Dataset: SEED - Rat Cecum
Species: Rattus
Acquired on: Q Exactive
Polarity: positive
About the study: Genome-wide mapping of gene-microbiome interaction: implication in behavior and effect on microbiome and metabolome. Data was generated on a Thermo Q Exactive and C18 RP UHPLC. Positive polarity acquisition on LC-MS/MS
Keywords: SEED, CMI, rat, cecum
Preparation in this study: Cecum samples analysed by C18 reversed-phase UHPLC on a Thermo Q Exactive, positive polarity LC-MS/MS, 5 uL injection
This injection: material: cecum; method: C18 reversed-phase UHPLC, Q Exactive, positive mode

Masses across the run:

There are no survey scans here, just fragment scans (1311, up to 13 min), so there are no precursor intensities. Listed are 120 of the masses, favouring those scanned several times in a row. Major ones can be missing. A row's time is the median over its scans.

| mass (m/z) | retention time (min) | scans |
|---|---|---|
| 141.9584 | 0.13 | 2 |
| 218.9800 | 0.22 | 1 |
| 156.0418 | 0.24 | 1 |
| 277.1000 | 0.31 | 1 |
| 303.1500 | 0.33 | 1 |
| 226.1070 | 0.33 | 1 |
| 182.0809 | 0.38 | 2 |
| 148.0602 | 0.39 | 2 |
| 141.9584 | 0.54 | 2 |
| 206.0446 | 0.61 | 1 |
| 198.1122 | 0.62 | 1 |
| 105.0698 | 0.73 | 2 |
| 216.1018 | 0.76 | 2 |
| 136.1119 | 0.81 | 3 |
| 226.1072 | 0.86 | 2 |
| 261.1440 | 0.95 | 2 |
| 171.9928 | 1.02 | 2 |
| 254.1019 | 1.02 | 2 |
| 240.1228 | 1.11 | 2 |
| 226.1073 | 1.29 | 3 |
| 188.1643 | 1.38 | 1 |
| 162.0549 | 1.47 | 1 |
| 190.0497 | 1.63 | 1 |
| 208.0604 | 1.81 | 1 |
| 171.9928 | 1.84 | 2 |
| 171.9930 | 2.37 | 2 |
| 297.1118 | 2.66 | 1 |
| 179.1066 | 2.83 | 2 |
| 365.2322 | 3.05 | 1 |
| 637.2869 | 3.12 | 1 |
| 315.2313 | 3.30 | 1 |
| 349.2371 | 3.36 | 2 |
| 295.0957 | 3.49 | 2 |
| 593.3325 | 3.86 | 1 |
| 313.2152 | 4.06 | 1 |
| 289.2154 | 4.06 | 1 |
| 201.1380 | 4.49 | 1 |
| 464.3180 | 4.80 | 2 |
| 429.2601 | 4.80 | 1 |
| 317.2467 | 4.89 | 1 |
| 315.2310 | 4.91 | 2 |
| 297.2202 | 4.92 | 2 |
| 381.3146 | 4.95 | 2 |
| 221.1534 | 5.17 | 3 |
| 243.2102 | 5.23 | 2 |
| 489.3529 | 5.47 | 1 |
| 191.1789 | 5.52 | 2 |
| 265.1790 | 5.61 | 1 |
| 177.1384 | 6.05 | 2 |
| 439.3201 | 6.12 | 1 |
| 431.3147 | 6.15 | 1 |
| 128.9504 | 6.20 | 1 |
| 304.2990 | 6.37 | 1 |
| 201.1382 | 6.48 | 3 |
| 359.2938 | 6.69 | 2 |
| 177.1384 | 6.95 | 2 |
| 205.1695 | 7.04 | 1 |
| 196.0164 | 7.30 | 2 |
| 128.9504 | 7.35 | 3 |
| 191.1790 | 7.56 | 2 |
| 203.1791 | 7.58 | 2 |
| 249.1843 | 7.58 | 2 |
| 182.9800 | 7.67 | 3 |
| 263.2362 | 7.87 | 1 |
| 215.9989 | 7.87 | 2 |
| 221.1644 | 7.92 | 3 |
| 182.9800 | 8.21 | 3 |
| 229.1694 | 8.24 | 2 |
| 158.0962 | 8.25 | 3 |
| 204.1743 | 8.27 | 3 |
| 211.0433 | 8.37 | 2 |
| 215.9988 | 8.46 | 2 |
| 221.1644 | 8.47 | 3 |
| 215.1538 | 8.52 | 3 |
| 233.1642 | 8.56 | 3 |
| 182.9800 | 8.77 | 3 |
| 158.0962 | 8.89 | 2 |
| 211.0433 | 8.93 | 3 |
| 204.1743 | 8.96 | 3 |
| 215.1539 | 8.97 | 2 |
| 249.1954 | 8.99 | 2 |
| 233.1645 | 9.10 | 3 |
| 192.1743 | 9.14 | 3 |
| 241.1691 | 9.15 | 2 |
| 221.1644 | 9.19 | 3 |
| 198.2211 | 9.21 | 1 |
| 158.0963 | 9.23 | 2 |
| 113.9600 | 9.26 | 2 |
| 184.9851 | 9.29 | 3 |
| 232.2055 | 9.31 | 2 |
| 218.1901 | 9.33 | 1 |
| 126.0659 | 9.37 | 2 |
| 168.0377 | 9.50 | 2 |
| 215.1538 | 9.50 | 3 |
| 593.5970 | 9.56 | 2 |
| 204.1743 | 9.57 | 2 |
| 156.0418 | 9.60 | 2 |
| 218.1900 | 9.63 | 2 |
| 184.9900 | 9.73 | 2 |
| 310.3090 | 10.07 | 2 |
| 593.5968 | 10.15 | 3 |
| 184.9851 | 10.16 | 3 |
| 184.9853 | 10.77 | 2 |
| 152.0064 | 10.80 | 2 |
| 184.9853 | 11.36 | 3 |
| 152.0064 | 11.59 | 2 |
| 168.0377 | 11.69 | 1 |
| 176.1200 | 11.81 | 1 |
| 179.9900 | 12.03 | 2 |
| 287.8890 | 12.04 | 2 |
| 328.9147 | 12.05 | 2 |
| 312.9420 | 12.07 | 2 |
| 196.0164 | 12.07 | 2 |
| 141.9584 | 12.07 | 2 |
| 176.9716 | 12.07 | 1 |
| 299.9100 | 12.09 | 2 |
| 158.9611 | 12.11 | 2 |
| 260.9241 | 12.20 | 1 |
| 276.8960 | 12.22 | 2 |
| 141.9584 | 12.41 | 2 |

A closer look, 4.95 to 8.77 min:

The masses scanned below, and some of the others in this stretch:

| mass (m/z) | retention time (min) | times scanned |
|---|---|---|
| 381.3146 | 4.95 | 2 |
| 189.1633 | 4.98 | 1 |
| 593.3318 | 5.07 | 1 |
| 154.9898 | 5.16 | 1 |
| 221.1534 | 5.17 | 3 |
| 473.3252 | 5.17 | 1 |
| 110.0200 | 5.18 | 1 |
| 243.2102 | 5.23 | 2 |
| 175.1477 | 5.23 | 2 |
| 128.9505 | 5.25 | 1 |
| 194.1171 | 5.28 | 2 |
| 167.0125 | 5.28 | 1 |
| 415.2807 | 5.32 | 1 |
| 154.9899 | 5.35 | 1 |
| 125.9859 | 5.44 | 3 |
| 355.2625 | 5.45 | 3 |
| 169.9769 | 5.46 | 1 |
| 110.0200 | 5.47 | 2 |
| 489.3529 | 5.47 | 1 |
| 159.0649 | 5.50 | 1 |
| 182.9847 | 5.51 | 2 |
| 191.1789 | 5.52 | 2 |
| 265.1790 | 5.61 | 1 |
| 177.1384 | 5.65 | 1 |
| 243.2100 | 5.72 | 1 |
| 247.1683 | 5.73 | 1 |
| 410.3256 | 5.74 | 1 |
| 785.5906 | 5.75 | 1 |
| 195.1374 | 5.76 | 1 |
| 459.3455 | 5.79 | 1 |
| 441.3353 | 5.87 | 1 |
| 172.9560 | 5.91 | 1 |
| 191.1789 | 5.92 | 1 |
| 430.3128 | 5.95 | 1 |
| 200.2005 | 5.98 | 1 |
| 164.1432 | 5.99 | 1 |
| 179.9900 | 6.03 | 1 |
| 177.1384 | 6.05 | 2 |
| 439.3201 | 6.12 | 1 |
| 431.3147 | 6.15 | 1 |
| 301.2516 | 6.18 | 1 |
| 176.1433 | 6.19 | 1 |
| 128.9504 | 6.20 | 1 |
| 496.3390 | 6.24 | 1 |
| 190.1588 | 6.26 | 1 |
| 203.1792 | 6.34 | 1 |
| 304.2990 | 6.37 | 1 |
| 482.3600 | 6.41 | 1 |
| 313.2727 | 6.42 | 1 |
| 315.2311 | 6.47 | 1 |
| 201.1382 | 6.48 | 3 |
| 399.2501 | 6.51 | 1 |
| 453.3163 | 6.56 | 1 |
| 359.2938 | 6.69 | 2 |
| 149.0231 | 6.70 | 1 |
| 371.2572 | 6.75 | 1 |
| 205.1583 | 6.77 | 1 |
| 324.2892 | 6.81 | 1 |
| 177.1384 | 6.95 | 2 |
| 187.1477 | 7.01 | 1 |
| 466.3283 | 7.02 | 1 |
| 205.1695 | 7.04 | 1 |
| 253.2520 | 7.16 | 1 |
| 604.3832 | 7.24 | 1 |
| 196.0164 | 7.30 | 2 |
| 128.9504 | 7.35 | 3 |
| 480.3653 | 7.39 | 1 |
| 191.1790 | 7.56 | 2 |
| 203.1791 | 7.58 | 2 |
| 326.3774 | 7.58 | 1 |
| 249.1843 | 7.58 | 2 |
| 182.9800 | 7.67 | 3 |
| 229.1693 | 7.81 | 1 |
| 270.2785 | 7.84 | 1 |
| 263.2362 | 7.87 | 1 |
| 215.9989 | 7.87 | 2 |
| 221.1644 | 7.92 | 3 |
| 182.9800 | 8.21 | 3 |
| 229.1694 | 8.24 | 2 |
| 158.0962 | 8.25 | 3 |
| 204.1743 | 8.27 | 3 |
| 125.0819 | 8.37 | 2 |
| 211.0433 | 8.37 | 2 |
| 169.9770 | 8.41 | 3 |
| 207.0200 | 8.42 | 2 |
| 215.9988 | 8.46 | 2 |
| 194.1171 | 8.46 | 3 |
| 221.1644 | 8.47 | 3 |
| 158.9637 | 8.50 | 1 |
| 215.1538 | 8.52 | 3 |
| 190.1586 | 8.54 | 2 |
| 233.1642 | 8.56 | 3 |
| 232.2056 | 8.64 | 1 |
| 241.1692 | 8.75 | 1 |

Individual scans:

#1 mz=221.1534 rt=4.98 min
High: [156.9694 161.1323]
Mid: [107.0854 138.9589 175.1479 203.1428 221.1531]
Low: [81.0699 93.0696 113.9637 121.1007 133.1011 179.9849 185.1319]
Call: Ion C14H21O2+, likely [M+H]+ of C14H20O2; structure open. (p = 0.90).
Candidates for C14H20O2 [M+H]+, with the chance of each: 0.10 C=C1CCCC2(C)CC3OC(=O)CC3CC12 | 0.90 other
Assigned peaks: 221.1531 precursor | 203.1428 C14H19O+ loss of H2O | 185.1319 C14H17+ loss of 2 H2O | 175.1479 C13H19+ loss of CH2O2 | 161.1323 C12H17+ loss of C2H4O2 | 133.1011 C10H13+ loss of C4H8O2 | 121.1007 C9H13+ loss of C5H8O2 | 107.0854 C8H11+ loss of C6H10O2 | 93.0696 C7H9+ loss of C7H12O2 | 81.0699 C6H9+ loss of C8H12O2

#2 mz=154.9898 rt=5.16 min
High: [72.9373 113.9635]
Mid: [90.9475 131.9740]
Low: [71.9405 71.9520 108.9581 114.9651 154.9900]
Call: Likely inorganic or metal-containing ion. (p = 0.80)

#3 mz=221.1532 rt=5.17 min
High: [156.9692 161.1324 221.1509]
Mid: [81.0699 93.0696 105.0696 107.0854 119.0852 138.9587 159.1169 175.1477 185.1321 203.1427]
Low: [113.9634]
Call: Neutral losses: H2O to 203.1427, 2 H2O to 185.1321, CH2O2 to 175.1477, C2H4O2 to 161.1324. Fragments with one fitting formula: 161.1324 C12H17+, 159.1169 C12H15+, 119.0852 C9H11+, 107.0854 C8H11+, 105.0696 C8H9+, 93.0696 C7H9+, 81.0699 C6H9+.

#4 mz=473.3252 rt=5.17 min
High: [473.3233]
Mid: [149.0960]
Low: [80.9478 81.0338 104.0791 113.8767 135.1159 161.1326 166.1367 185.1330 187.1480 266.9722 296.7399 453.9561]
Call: Best ion formula, uncertain: C29H45O5+. (p = 0.74).
Candidates for C29H44O5 [M+H]+, with the chance of each: 0.13 Hecogenin acetate, CC(=O)OC1CCC2(C)C(CCC3C2CC(=O)C2(C)C3CC3OC4(CCC(C)CO4)C(C)C32)C1 | 0.04 C=C(C=CC(O)C(C)(C)C(=O)OCC)C1CCC2C(=CC=C3CC(O)CC(O)C3)CCCC12C | 0.03 CC(=O)OCC1(C)CCC2(C)C(=CCC3C4(C)CCC(OC(C)=O)C(C)(C)C4CCC32C)C1=O | 0.80 other
Assigned peaks: 473.3233 precursor | 187.1480 C14H19+ | 185.1330 C14H17+ | 161.1326 C12H17+ | 149.0960 C10H13O+ | 135.1159 C10H15+ | 81.0338 C5H5O+

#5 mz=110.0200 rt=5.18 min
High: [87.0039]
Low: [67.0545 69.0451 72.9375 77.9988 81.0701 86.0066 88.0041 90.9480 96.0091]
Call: Likely inorganic or metal-containing ion. A better scan would help confirm this. (p = 0.90)

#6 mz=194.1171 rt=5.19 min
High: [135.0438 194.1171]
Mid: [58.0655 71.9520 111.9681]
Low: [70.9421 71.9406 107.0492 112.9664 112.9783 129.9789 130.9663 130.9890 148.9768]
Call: Ion C11H16NO2+, likely [M]+ of C11H16NO2; structure open.

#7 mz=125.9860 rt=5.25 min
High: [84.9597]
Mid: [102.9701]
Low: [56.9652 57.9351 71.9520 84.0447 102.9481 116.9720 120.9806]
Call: Probably not a sample metabolite as such: calcium adduct ion, CaC3H4NO2+. (p = 0.65)

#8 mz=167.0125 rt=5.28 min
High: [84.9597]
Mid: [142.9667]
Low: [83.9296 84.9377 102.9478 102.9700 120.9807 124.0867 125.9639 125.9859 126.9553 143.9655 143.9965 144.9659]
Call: Likely inorganic or metal-containing ion. (p = 0.80)

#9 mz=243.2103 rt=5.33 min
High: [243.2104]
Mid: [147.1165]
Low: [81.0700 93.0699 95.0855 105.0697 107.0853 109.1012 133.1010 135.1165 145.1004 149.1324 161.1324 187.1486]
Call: Ion formula C18H27+; adduct and structure open. (p = 1.00).
Assigned peaks: 243.2104 precursor | 187.1486 C14H19+ loss of C4H8 | 161.1324 C12H17+ loss of C6H10 | 149.1324 C11H17+ loss of C7H10 | 147.1165 C11H15+ loss of C7H12 | 145.1004 C11H13+ loss of C7H14 | 135.1165 C10H15+ loss of C8H12 | 133.1010 C10H13+ loss of C8H14 | 109.1012 C8H13+ loss of C10H14 | 107.0853 C8H11+ loss of C10H16 | 105.0697 C8H9+ loss of C10H18 | 95.0855 C7H11+ loss of C11H16 | 93.0699 C7H9+ loss of C11H18 | 81.0700 C6H9+ loss of C12H18

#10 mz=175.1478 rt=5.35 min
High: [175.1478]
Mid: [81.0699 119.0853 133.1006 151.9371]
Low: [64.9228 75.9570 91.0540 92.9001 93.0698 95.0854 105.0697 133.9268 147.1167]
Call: Ion formula C13H19+; adduct and structure open. (p = 1.00).
Assigned peaks: 175.1478 precursor | 147.1167 C11H15+ loss of C2H4 | 133.1006 C10H13+ loss of C3H6 | 119.0853 C9H11+ loss of C4H8 | 105.0697 C8H9+ loss of C5H10 | 95.0854 C7H11+ loss of C6H8 | 93.0698 C7H9+ loss of C6H10 | 91.0540 C7H7+ loss of C6H12 | 81.0699 C6H9+ loss of C7H10

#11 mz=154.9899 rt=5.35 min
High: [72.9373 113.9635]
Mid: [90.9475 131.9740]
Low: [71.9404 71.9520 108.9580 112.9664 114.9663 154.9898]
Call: Likely inorganic or metal-containing ion. (p = 0.80)

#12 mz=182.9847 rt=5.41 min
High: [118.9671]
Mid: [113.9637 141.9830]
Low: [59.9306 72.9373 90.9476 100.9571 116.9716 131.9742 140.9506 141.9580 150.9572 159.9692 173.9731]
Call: Likely inorganic or metal-containing ion. (p = 0.80)

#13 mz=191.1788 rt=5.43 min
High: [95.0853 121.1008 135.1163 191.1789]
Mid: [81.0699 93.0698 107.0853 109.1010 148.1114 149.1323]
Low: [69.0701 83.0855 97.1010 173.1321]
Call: Ion formula C14H23+; adduct and structure open. (p = 1.00).
Assigned peaks: 191.1789 precursor | 149.1323 C11H17+ loss of C3H6 | 135.1163 C10H15+ loss of C4H8 | 121.1008 C9H13+ loss of C5H10 | 109.1010 C8H13+ loss of C6H10 | 107.0853 C8H11+ loss of C6H12 | 97.1010 C7H13+ loss of C7H10 | 95.0853 C7H11+ loss of C7H12 | 93.0698 C7H9+ loss of C7H14 | 83.0855 C6H11+ loss of C8H12 | 81.0699 C6H9+ loss of C8H14 | 69.0701 C5H9+ loss of C9H14

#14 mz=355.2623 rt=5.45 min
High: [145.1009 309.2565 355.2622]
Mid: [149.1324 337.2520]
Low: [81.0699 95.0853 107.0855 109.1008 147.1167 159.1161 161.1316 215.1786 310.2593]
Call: Ion formula C24H35O2+; adduct and structure open. (p = 1.00). Class: Steroids and steroid derivatives.
Assigned peaks: 355.2622 precursor | 337.2520 C24H33O+ loss of H2O | 309.2565 C23H33+ loss of CH2O2 | 215.1786 C16H23+ loss of C8H12O2 | 161.1316 C12H17+ loss of C12H18O2 | 159.1161 C12H15+ loss of C12H20O2 | 149.1324 C11H17+ | 147.1167 C11H15+ | 145.1009 C11H13+ | 109.1008 C8H13+ | 107.0855 C8H11+ | 95.0853 C7H11+ | 81.0699 C6H9+

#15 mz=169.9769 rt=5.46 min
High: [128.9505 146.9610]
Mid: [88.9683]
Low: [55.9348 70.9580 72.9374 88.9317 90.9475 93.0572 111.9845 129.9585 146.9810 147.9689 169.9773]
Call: Likely inorganic or metal-containing ion. (p = 0.80)

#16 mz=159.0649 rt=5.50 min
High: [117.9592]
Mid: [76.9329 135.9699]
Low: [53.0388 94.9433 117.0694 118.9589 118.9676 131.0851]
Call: Likely inorganic or metal-containing ion. (p = 0.80)

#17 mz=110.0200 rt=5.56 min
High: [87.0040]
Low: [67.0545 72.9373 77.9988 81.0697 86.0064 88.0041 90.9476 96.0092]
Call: Likely inorganic or metal-containing ion. A better scan would help confirm this. (p = 0.90)

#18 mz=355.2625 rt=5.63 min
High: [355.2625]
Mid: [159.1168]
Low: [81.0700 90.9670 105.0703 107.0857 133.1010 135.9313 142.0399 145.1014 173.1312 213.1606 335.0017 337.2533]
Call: Ion formula C24H35O2+; adduct and structure open. (p = 0.94).
Assigned peaks: 355.2625 precursor | 173.1312 C13H17+ loss of C11H18O2 | 159.1168 C12H15+ loss of C12H20O2 | 145.1014 C11H13+ | 133.1010 C10H13+ | 107.0857 C8H11+ | 105.0703 C8H9+ | 81.0700 C6H9+

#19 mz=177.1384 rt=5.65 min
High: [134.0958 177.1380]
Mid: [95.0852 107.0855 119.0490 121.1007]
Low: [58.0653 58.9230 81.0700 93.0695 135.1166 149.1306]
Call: Ion C11H17N2+, likely [M+H]+ of C11H16N2; structure open. (p = 0.90).
Candidates for C11H16N2 [M+H]+, with the chance of each: 0.10 1-(3-Methylphenyl)piperazine, Cc1cccc(N2CCNCC2)c1 | 0.06 1-(4-methylphenyl)piperazine, Cc1ccc(N2CCNCC2)cc1 | 0.04 Ortho-Methylphenylpiperazine, Cc1ccccc1N1CCNCC1 | 0.80 other
Assigned peaks: 177.1380 precursor | 135.1166 C10H15+ loss of CH2N2 | 134.0958 C9H12N+ loss of C2H5N | 121.1007 C9H13+ loss of C2H4N2 | 107.0855 C8H11+ loss of C3H6N2 | 95.0852 C7H11+ loss of C4H6N2 | 93.0695 C7H9+ loss of C4H8N2 | 81.0700 C6H9+ loss of C5H8N2 | 58.0653 C3H8N+ loss of C8H9N

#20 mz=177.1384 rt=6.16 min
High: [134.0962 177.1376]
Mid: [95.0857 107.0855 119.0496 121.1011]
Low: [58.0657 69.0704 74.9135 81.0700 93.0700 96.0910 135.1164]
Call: Ion C11H17N2+, likely [M+H]+ of C11H16N2; structure open. (p = 0.90).
Candidates for C11H16N2 [M+H]+, with the chance of each: 0.10 1-(3-Methylphenyl)piperazine, Cc1cccc(N2CCNCC2)c1 | 0.06 1-(4-methylphenyl)piperazine, Cc1ccc(N2CCNCC2)cc1 | 0.04 Ortho-Methylphenylpiperazine, Cc1ccccc1N1CCNCC1 | 0.80 other
Assigned peaks: 177.1376 precursor | 135.1164 C10H15+ loss of CH2N2 | 134.0962 C9H12N+ loss of C2H5N | 121.1011 C9H13+ loss of C2H4N2 | 107.0855 C8H11+ loss of C3H6N2 | 95.0857 C7H11+ loss of C4H6N2 | 93.0700 C7H9+ loss of C4H8N2 | 81.0700 C6H9+ loss of C5H8N2 | 69.0704 C5H9+ loss of C6H8N2 | 58.0657 C3H8N+ loss of C8H9N

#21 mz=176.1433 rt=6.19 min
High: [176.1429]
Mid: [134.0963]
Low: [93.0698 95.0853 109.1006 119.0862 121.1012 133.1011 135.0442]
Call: Ion formula C12H18N+; adduct and structure open. (p = 0.99).
Assigned peaks: 176.1429 precursor | 134.0963 C9H12N+ loss of C3H6 | 133.1011 C10H13+ loss of C2H5N | 121.1012 C9H13+ loss of C3H5N | 119.0862 C9H11+ loss of C3H7N | 109.1006 C8H13+ loss of C4H5N | 95.0853 C7H11+ loss of C5H7N | 93.0698 C7H9+ loss of C5H9N

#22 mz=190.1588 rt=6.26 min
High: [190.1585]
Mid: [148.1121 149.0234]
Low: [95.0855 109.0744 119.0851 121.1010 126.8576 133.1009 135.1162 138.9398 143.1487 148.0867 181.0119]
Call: Ion formula C13H20N+; adduct and structure open. (p = 0.97).
Candidates for C13H19N [M+H]+, with the chance of each: 0.06 C=C1CCC(C)C(C)(C)C1C=CC#N | 0.04 CC1(C)CCC=C2CC(C#N)CCC21 | 0.04 N-(1-phenylpropan-2-yl)but-3-en-1-amine, C=CCCNC(C)Cc1ccccc1 | 0.86 other
Assigned peaks: 190.1585 precursor | 148.1121 C10H14N+ loss of C3H6 | 135.1162 C10H15+ loss of C3H5N | 133.1009 C10H13+ loss of C3H7N | 121.1010 C9H13+ loss of C4H7N | 119.0851 C9H11+ loss of C4H9N | 95.0855 C7H11+ loss of C6H9N

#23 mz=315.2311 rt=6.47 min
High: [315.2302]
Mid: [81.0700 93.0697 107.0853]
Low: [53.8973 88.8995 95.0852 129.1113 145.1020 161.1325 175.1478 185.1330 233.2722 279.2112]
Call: Ion formula C21H31O2+; adduct and structure open. (p = 1.00). Class: Steroids and steroid derivatives.
Candidates, with the chance of each: 0.30 5beta-dihydrodeoxycorticosterone, CC12CCC(=O)CC1CCC1C2CCC2(C)C(C(=O)CO)CCC12 as [M+H-H2O]+ | 0.15 Alfaxalone, CC(=O)C1CCC2C3CCC4CC(O)CCC4(C)C3C(=O)CC12C as [M+H-H2O]+ | 0.05 CC12CCCC=C1CCC1C2CCC2(C)C(=CC(=O)O)CCC12 as [M+H]+ | 0.05 Tetrahydrocorticosterone, CC12CC(O)C3C(CCC4CC(O)CCC43C)C1CCC2C(=O)CO as [M+H-2H2O]+ | 0.05 CC(=O)C1(O)CCC2C3CCC4=CC(O)CCC4(C)C3CCC21C as [M+H-H2O]+ | 0.40 other
Assigned peaks: 315.2302 precursor | 279.2112 C21H27+ loss of 2 H2O | 185.1330 C14H17+ loss of C7H14O2 | 175.1478 C13H19+ loss of C8H12O2 | 161.1325 C12H17+ loss of C9H14O2 | 107.0853 C8H11+ | 95.0852 C7H11+ | 93.0697 C7H9+ | 81.0700 C6H9+

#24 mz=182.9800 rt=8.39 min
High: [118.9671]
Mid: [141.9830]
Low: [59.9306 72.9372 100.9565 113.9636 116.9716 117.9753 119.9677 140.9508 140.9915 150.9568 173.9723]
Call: Likely inorganic or metal-containing ion. (p = 0.80)

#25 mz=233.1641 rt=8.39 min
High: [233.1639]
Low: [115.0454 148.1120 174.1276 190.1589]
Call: Best ion formula, uncertain: C14H21N2O+. (p = 0.59).
Assigned peaks: 233.1639 precursor | 190.1589 C13H20N+ loss of HNCO | 174.1276 C12H16N+ loss of C2H5NO | 148.1120 C10H14N+ loss of C4H7NO

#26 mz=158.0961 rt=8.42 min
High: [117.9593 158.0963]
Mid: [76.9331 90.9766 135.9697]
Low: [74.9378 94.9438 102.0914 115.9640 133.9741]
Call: Likely inorganic or metal-containing ion. (p = 0.80)

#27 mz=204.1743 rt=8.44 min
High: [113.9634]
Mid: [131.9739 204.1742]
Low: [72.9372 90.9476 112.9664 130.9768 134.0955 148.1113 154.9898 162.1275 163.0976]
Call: Ion formula C14H22N+; adduct and structure open. This ion alone may not settle the call. Some main peaks are unassigned, so the spectrum may be mixed.

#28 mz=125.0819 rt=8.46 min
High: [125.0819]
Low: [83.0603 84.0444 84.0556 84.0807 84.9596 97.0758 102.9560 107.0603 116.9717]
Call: Fragments with one fitting formula: 97.0758 C5H9N2+, 84.0807 C5H10N+, 84.0556 C3H6N3+, 84.0444 C4H6NO+, 83.0603 C4H7N2+.

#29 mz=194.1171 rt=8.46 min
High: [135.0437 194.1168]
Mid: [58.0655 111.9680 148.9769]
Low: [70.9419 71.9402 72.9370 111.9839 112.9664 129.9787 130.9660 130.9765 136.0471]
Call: Ion C11H16NO2+, likely [M]+ of C11H16NO2; structure open. (p = 0.75).
Candidates for C11H16NO2 [M]+, with the chance of each: 0.53 (4-carboxyphenyl)methyl-trimethylazanium, C[N+](C)(C)Cc1ccc(C(=O)O)cc1 | 0.47 other
Assigned peaks: 194.1168 precursor | 135.0437 C8H7O2+ loss of C3H9N | 58.0655 C3H8N+ loss of C8H8O2

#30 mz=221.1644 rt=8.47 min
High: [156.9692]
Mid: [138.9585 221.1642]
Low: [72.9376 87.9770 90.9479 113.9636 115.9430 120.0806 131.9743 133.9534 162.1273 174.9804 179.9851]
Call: Likely inorganic or metal-containing ion. (p = 0.80)

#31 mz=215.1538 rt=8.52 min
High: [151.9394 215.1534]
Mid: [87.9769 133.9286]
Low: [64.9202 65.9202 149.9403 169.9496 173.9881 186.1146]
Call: Likely inorganic or metal-containing ion. (p = 0.80)

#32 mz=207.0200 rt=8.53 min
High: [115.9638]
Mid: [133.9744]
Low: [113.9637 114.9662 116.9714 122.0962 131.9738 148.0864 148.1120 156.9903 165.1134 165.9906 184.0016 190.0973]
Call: Likely inorganic or metal-containing ion. A better scan would help confirm this. (p = 0.78)

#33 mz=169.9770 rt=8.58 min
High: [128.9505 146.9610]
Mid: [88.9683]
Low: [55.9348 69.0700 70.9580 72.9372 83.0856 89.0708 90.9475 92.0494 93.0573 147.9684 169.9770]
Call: Likely inorganic or metal-containing ion. (p = 0.80)

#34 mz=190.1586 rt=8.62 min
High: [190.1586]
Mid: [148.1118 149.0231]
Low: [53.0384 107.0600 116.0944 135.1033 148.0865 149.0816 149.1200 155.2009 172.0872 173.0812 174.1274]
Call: Ion formula C13H20N+; adduct and structure open.

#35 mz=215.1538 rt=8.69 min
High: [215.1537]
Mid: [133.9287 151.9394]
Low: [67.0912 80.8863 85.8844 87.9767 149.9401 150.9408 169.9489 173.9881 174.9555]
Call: Likely inorganic or metal-containing ion. (p = 0.80)

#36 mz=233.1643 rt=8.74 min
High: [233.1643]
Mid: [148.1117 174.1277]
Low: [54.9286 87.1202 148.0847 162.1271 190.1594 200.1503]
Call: Ion C14H21N2O+, likely [M+H]+ of C14H20N2O; structure open. (p = 0.78).
Assigned peaks: 233.1643 precursor | 190.1594 C13H20N+ loss of HNCO | 174.1277 C12H16N+ loss of C2H5NO | 162.1271 C11H16N+ loss of C3H5NO | 148.1117 C10H14N+ loss of C4H7NO

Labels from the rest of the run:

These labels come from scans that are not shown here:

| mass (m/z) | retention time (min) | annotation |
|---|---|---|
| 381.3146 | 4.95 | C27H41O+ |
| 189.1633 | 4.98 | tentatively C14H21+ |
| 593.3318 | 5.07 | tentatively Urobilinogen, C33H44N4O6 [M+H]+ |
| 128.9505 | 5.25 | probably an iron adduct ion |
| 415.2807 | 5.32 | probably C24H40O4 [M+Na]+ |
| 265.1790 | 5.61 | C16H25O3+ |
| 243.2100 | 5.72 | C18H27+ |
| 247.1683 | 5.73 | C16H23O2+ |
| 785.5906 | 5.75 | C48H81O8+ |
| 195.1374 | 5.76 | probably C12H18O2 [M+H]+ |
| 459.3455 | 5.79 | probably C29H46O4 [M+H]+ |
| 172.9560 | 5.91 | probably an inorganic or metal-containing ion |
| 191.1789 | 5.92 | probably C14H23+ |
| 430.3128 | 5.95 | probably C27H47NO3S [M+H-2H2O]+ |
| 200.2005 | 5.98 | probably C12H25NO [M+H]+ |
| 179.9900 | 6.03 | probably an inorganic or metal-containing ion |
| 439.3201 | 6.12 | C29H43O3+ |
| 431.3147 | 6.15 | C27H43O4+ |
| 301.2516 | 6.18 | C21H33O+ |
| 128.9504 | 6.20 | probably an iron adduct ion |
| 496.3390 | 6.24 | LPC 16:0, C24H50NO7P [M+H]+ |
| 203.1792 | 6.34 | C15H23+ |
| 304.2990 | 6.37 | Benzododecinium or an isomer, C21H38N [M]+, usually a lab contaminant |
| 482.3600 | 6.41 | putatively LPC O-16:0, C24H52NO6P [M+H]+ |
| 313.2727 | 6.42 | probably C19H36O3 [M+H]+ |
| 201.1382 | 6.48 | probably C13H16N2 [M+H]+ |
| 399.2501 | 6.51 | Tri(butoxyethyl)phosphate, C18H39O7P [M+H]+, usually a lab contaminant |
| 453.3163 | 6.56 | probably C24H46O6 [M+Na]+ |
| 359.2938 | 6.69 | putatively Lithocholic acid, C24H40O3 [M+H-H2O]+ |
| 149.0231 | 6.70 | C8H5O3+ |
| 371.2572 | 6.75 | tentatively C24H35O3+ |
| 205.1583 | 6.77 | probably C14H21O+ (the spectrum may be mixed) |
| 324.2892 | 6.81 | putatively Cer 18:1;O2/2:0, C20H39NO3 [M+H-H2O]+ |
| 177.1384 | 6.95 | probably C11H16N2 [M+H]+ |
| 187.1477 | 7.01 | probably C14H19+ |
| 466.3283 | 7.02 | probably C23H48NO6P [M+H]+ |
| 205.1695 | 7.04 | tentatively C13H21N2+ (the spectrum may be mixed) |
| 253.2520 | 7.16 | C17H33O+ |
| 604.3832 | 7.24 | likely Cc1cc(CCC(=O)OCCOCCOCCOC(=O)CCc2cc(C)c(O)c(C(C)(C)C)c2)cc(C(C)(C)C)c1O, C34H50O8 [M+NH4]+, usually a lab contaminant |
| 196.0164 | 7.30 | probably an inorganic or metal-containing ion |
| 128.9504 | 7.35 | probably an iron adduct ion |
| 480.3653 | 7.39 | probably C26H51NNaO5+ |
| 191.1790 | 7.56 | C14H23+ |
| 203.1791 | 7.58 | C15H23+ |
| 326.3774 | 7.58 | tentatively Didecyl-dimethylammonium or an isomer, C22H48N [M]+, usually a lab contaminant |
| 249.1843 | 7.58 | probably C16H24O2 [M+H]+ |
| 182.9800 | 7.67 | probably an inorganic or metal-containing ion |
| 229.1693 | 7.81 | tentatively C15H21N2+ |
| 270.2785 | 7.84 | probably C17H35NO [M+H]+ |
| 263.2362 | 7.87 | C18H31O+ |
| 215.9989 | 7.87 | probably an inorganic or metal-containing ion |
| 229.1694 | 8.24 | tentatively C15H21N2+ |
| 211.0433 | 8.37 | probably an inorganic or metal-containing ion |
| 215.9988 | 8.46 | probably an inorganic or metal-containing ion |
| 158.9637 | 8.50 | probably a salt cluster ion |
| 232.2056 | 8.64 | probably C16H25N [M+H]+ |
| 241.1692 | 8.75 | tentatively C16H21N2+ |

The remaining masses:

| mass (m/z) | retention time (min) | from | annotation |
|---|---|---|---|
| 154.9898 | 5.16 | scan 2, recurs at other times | probably an inorganic or metal-containing ion (perhaps background, or a peak's tail) |
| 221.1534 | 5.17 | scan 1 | probably C14H20O2 [M+H]+ |
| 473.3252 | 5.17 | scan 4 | tentatively C29H45O5+ |
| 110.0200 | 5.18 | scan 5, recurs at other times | probably an inorganic or metal-containing ion (perhaps background, or a peak's tail) |
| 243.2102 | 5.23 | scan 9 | C18H27+ |
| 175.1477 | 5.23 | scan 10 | C13H19+ |
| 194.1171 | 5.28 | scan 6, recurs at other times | probably C11H16NO2 [M]+ (perhaps background, or a peak's tail) |
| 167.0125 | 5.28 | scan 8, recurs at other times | probably an inorganic or metal-containing ion (perhaps background, or a peak's tail) |
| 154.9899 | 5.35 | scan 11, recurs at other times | probably an inorganic or metal-containing ion (perhaps background, or a peak's tail) |
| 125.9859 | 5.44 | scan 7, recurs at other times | probably a calcium adduct ion (perhaps background, or a peak's tail) |
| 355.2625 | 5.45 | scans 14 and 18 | C24H35O2+ |
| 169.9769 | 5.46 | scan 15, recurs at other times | probably an inorganic or metal-containing ion (perhaps background, or a peak's tail) |
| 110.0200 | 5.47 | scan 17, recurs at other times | probably an inorganic or metal-containing ion (perhaps background, or a peak's tail) |
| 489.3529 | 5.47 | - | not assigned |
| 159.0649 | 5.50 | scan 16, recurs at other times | probably an inorganic or metal-containing ion (perhaps background, or a peak's tail) |
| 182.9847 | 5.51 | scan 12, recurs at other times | probably an inorganic or metal-containing ion (perhaps background, or a peak's tail) |
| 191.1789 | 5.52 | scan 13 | C14H23+ |
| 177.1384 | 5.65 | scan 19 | probably C11H16N2 [M+H]+ |
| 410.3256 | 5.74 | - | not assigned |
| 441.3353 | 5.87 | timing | probably [M+H-H2O]+ of the molecule that gives 459.3455 (C29H46O4) |
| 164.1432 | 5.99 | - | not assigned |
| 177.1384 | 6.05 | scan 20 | probably C11H16N2 [M+H]+ |
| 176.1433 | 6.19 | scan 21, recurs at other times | C12H18N+ (perhaps background, or a peak's tail) |
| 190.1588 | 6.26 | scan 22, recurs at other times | C13H20N+ (perhaps background, or a peak's tail) |
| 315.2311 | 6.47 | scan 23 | C21H31O2+ |
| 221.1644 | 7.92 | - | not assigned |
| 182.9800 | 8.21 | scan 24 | probably an inorganic or metal-containing ion |
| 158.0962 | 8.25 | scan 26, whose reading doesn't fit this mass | not assigned |
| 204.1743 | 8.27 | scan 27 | probably C14H22N+ (the spectrum may be mixed) |
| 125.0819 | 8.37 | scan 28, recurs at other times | not assigned (perhaps background, or a peak's tail) |
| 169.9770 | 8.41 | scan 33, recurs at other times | probably an inorganic or metal-containing ion (perhaps background, or a peak's tail) |
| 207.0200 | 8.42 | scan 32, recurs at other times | probably an inorganic or metal-containing ion (perhaps background, or a peak's tail) |
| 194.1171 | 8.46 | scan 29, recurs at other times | probably C11H16NO2 [M]+ (perhaps background, or a peak's tail) |
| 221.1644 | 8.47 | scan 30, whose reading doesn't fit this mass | not assigned |
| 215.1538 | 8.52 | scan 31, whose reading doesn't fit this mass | not assigned |
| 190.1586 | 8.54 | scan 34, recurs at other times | probably C13H20N+ (perhaps background, or a peak's tail) |
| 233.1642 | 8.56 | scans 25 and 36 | probably C14H20N2O [M+H]+ |

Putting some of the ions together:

- At 5.79 min, 2 masses probably come from one molecule, C29H46O4: 459.3455 [M+H]+ and 441.3353 [M+H-H2O]+.